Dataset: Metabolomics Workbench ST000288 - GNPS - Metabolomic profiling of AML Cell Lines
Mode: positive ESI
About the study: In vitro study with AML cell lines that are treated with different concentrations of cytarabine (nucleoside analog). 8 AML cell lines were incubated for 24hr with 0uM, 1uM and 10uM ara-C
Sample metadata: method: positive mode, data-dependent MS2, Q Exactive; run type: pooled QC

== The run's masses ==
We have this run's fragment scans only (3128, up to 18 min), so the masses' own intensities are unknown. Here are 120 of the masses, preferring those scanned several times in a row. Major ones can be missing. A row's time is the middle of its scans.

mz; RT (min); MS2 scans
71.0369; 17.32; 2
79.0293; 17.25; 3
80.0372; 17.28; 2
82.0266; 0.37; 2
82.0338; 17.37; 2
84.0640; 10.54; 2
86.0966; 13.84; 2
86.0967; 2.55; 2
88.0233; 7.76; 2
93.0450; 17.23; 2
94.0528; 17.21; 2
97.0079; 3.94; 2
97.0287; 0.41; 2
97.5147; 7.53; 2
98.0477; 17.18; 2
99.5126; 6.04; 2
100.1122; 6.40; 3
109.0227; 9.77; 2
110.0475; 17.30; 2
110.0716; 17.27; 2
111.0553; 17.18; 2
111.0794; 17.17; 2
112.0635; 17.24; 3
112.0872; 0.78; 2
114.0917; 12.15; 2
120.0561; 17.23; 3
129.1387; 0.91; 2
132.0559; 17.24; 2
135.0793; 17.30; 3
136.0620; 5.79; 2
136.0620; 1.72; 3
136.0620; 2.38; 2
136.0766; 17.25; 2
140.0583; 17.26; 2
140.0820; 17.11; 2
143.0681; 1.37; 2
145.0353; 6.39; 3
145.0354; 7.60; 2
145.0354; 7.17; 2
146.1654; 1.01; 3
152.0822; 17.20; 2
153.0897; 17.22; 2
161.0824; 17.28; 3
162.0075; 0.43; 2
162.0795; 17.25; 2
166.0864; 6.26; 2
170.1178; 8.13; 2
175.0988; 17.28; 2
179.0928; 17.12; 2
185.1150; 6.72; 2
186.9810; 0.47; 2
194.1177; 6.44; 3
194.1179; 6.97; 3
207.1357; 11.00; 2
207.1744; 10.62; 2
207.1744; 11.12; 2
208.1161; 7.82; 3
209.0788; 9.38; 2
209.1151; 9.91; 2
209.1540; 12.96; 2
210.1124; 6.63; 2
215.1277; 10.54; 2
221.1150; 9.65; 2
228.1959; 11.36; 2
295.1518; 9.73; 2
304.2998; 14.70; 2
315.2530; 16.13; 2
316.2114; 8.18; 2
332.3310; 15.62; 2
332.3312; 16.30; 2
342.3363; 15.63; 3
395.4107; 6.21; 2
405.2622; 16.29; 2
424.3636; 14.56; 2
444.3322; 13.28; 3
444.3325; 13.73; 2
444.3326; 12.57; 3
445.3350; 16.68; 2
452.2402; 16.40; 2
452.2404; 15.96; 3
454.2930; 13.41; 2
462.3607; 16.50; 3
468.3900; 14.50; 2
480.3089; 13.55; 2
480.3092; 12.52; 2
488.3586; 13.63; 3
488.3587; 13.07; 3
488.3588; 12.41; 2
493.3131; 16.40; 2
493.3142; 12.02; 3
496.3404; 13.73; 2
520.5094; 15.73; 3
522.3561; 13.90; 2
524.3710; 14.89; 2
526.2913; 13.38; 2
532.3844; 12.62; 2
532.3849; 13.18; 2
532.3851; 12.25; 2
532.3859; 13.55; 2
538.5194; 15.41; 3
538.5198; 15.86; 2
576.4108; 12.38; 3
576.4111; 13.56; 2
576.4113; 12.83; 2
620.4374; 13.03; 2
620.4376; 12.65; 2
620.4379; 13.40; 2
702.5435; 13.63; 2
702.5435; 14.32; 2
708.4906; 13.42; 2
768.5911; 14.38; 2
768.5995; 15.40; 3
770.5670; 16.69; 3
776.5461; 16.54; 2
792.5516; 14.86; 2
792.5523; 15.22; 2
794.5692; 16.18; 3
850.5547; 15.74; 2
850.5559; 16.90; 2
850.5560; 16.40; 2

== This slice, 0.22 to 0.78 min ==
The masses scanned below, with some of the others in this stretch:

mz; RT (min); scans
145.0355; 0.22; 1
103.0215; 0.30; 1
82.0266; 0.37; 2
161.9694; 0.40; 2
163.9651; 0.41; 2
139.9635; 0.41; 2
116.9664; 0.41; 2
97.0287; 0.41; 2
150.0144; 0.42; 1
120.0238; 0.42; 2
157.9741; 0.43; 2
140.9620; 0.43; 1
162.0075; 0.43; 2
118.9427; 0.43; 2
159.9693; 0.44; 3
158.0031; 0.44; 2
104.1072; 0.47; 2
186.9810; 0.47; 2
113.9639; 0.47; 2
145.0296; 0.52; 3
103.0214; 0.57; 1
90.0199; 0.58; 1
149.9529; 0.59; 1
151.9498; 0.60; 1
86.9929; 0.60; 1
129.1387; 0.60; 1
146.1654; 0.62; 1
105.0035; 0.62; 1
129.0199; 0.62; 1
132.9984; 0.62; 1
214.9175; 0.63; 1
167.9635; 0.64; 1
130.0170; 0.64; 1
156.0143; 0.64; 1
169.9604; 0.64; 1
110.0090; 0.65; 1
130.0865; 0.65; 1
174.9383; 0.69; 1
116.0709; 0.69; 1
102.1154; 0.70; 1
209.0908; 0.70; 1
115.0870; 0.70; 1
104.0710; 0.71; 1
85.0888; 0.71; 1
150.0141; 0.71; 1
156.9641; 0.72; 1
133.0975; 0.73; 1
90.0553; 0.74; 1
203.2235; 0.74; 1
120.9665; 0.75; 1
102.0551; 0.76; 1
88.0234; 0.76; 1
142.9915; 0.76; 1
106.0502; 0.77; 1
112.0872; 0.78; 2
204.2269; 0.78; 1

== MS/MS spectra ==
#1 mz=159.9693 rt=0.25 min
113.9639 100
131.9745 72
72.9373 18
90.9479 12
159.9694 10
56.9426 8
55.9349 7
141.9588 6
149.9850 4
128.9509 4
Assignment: Likely inorganic or metal-containing ion. Confidence 0.80.

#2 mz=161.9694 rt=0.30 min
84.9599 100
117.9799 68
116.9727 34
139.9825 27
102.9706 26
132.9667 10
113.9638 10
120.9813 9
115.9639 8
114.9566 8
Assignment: Likely inorganic or metal-containing ion. Confidence 0.80.

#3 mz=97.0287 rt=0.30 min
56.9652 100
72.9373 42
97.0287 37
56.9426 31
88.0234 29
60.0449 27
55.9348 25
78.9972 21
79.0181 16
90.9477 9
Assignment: Likely inorganic or metal-containing ion. This scan alone may not settle the call. Confidence 0.78.

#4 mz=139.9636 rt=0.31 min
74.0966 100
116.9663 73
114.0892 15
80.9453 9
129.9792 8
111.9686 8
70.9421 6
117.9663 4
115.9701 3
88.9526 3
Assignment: Likely inorganic or metal-containing ion. Confidence 0.80.

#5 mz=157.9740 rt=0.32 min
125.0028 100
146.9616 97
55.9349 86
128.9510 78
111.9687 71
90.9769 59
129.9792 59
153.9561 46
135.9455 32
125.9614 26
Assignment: Likely inorganic or metal-containing ion. Confidence 0.80.

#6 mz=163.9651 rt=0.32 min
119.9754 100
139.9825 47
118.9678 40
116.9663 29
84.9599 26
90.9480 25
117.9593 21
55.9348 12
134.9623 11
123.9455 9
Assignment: Likely inorganic or metal-containing ion. Confidence 0.80.

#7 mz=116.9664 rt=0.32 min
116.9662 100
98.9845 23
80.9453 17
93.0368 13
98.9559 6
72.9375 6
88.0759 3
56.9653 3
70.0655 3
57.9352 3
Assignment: Likely inorganic or metal-containing ion. Confidence 0.80.

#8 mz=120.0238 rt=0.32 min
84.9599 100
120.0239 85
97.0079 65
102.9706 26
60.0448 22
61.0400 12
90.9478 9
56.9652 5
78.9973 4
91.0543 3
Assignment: Likely inorganic or metal-containing ion. Confidence 0.80.

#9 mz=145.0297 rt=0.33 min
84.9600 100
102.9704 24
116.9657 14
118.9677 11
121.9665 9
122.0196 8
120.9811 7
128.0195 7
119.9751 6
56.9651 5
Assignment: Likely inorganic or metal-containing ion. Confidence 0.80.

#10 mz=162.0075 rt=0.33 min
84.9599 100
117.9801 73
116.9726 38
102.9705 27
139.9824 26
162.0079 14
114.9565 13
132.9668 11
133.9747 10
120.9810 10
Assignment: Likely inorganic or metal-containing ion. Confidence 0.80.

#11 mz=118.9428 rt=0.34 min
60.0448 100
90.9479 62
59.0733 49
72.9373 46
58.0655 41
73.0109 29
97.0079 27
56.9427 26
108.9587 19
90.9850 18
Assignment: Probably not a sample metabolite as such: iron adduct ion, FeCH3O3+. Confidence 0.97.

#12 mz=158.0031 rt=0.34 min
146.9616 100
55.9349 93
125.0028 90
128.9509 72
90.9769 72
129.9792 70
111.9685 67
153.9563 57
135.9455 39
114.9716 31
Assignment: Likely inorganic or metal-containing ion. Confidence 0.80.

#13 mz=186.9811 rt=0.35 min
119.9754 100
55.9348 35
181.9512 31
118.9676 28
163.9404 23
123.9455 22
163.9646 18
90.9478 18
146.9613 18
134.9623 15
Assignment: Likely inorganic or metal-containing ion. Confidence 0.80.

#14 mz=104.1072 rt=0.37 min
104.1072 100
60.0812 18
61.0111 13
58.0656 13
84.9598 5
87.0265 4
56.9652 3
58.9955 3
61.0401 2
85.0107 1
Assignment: [M]+ of C5H14NO, probably Choline, C[N+](C)(C)CCO. Confidence 0.86. Class: Organonitrogen compounds.
Structure candidates for C5H14NO [M]+, most likely first:
  Choline, C[N+](C)(C)CCO (86%)
  not listed (14%)
Annotated peaks:
  58.0656 C3H8N+ dimethyliminium
  60.0812 C3H10N+ protonated trimethylamine
  104.1072 C5H14NO+ (precursor)

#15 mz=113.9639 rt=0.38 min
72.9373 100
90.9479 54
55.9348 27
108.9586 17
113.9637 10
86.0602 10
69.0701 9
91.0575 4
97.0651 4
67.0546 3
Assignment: Probably not a sample metabolite as such: iron adduct ion, FeC2H4NO+. Confidence 0.97.

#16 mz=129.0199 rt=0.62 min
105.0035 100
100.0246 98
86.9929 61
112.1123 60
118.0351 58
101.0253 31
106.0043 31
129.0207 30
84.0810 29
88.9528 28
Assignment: No confident match or formula.

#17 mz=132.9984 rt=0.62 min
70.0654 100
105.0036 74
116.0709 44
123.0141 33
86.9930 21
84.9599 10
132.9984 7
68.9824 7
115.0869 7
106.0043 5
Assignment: Probably not a sample metabolite as such: magnesium adduct ion, MgC2H5O5+. Confidence 0.75.

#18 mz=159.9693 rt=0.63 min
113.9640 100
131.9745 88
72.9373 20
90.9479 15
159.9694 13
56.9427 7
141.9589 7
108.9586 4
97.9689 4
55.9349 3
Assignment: Likely inorganic or metal-containing ion. Confidence 0.80.

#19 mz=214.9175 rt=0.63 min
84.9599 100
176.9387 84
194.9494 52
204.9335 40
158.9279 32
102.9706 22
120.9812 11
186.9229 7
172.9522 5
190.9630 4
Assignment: Likely inorganic or metal-containing ion. Confidence 0.80.

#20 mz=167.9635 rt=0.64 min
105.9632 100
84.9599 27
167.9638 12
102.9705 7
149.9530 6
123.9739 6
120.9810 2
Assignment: Likely inorganic or metal-containing ion. Confidence 0.80.

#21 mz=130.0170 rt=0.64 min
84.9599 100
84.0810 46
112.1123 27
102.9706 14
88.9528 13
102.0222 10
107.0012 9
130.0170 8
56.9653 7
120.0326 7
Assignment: Precursor loses C2H7N to 84.9599.

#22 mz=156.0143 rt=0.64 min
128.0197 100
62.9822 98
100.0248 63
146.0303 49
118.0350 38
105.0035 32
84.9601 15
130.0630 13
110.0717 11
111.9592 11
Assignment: Precursor loses CO to 128.0197.

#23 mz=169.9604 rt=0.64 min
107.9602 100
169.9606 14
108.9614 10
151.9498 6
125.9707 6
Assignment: Likely inorganic or metal-containing ion. Confidence 0.80.

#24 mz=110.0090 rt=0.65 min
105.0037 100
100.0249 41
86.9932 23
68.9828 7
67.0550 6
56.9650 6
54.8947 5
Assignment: Probably not a sample metabolite as such: magnesium adduct ion, MgC3H4NO2+. Confidence 0.96.

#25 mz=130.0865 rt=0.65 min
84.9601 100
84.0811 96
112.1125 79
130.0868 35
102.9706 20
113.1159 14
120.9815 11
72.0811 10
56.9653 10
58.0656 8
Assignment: Likely formula C6H11NO2 ([M+H]+, ion C6H12NO2+). Much of the strong signal is not assigned to this ion.

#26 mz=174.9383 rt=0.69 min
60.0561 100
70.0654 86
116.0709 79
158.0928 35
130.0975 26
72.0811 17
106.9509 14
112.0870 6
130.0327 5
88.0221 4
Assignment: No annotation.

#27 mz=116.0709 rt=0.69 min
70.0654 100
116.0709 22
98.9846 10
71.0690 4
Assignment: Proline, O=C(O)C1CCCN1; C5H9NO2, [M+H]+. No standard was run. Confidence 0.91. Class: Carboxylic acids and derivatives.
Structure candidates for C5H9NO2 [M+H]+, most likely first:
  Proline, O=C(O)C1CCCN1 (91%)
  not listed (9%)
Annotated peaks:
  70.0654 C4H8N+ pyrrolinium (proline/pyrrolidine immonium)
  116.0709 C5H10NO2+ (precursor)

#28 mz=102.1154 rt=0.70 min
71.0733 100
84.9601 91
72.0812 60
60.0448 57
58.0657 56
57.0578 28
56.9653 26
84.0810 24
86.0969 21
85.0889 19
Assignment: Precursor loses NH3 to 85.0889, CH5N to 71.0733, C2H7N to 57.0578.

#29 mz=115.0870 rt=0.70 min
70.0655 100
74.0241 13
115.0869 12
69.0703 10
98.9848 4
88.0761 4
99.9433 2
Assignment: Likely formula C5H10N2O ([M+H]+, ion C5H11N2O+). Confidence 0.94.
Structure candidates for C5H10N2O [M+H]+, most likely first:
  prolinamide, NC(=O)C1CCCN1 (28%)
  3-aminopiperidin-2-one, NC1CCCNC1=O (4%)
  not listed (68%)
Annotated peaks:
  70.0655 C4H8N+ (loss of CH3NO)
  88.0761 C4H10NO+ (loss of HCN)
  115.0869 C5H11N2O+ (precursor)

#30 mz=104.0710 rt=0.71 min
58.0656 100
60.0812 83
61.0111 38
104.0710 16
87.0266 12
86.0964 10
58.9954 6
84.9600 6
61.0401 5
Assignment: Likely formula C4H9NO2 ([M+H]+, ion C4H10NO2+). Confidence 0.91.
Annotated peaks:
  58.0656 C3H8N+ (loss of CH2O2)
  60.0812 C3H10N+ (loss of CO2)
  104.0710 C4H10NO2+ (precursor)

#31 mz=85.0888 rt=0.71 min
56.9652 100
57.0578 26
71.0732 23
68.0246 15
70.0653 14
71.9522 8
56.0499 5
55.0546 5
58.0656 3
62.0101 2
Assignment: Precursor loses C2H4 to 57.0578.

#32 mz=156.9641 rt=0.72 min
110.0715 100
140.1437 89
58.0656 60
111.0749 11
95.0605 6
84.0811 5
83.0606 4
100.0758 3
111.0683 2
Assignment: Not annotated.

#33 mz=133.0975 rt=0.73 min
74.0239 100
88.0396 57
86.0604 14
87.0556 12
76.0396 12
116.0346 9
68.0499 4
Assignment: Ion formula C5H13N2O2+; adduct and structure open. Confidence 1.00.
Structure candidates for C5H12N2O2 [M+H]+, most likely first:
  2,4-diaminopentanoic acid, CC(N)CC(N)C(=O)O (12%)
  Ornithine, NCCCC(N)C(=O)O (4%)
  not listed (84%)
Annotated peaks:
  68.0499 C4H6N+
  74.0239 C2H4NO2+ (loss of C3H9N)
  76.0396 C2H6NO2+ (loss of C3H7N)
  86.0604 C4H8NO+ (loss of CH5NO)
  87.0556 C3H7N2O+ (loss of C2H6O)
  88.0396 C3H6NO2+ (loss of C2H7N)

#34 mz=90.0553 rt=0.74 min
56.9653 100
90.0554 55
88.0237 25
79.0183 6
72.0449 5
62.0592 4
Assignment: Best ion formula, uncertain: C3H8NO2+. Much of the strong signal is not assigned to this ion.

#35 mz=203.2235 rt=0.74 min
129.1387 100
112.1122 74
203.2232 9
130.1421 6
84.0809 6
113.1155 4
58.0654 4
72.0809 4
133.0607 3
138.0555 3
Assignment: Likely formula C10H26N4 ([M+H]+, ion C10H27N4+). Confidence 0.99.
Annotated peaks:
  84.0809 C5H10N+
  129.1387 C7H17N2+ (loss of C3H10N2)
  203.2232 C10H27N4+ (precursor)

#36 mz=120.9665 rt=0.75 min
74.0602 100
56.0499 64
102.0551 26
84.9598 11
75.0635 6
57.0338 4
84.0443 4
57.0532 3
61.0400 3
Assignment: Unknown.

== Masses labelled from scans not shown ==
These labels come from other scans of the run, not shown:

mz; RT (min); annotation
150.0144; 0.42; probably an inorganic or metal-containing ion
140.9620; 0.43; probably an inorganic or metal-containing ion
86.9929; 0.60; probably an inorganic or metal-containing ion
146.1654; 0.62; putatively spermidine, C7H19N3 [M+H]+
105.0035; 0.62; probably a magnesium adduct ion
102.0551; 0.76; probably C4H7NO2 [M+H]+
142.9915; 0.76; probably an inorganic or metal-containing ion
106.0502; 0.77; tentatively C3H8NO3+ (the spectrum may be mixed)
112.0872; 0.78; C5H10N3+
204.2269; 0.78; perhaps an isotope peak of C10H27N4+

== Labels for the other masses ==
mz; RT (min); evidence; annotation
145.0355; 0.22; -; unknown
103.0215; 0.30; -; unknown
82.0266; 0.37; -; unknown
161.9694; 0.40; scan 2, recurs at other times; probably an inorganic or metal-containing ion (perhaps background, or a peak's tail)
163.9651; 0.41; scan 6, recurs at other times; probably an inorganic or metal-containing ion (perhaps background, or a peak's tail)
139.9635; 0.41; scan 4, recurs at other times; probably an inorganic or metal-containing ion (perhaps background, or a peak's tail)
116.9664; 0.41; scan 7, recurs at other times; probably an inorganic or metal-containing ion (perhaps background, or a peak's tail)
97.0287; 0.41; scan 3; probably an inorganic or metal-containing ion
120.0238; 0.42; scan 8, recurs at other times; probably an inorganic or metal-containing ion (perhaps background, or a peak's tail)
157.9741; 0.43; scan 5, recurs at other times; probably an inorganic or metal-containing ion (perhaps background, or a peak's tail)
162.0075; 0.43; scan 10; probably an inorganic or metal-containing ion
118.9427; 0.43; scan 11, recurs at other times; probably an iron adduct ion (perhaps background, or a peak's tail)
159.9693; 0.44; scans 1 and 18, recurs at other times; probably an inorganic or metal-containing ion (perhaps background, or a peak's tail)
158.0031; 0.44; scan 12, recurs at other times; probably an inorganic or metal-containing ion (perhaps background, or a peak's tail)
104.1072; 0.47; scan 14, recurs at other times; likely Choline, C5H14NO [M]+ (perhaps background, or a peak's tail)
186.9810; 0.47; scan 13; probably an inorganic or metal-containing ion
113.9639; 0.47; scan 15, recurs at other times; probably an iron adduct ion (perhaps background, or a peak's tail)
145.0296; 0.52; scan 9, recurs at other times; probably an inorganic or metal-containing ion (perhaps background, or a peak's tail)
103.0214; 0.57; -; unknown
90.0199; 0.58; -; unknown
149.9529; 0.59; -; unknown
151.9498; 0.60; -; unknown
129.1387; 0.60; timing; probably [M+H-NH3]+ of the molecule that gives 146.1654 (putatively spermidine)
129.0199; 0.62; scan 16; unknown
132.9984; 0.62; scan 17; probably a magnesium adduct ion
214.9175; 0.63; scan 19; probably an inorganic or metal-containing ion
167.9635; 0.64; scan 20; probably an inorganic or metal-containing ion
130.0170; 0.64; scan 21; unknown
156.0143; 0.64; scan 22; unknown
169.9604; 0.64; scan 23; probably an inorganic or metal-containing ion
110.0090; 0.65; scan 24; probably a magnesium adduct ion
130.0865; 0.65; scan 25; probably C6H11NO2 [M+H]+ (the spectrum may be mixed)
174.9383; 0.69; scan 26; unknown
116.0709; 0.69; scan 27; Proline, C5H9NO2 [M+H]+
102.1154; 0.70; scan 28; unknown
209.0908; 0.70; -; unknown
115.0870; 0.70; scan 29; probably C5H10N2O [M+H]+
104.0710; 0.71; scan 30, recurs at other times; probably C4H9NO2 [M+H]+ (perhaps background, or a peak's tail)
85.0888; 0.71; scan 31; unknown
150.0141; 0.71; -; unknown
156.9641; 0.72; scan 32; unknown
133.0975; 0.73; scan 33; C5H13N2O2+
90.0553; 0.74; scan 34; tentatively C3H8NO2+ (the spectrum may be mixed)
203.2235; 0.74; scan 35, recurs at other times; probably C10H26N4 [M+H]+ (perhaps background, or a peak's tail)
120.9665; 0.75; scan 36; unknown
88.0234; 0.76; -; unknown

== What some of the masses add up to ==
- At 0.62 min, 2 masses probably come from one molecule, putatively spermidine (C7H19N3): 146.1654 [M+H]+ and 129.1387 [M+H-NH3]+.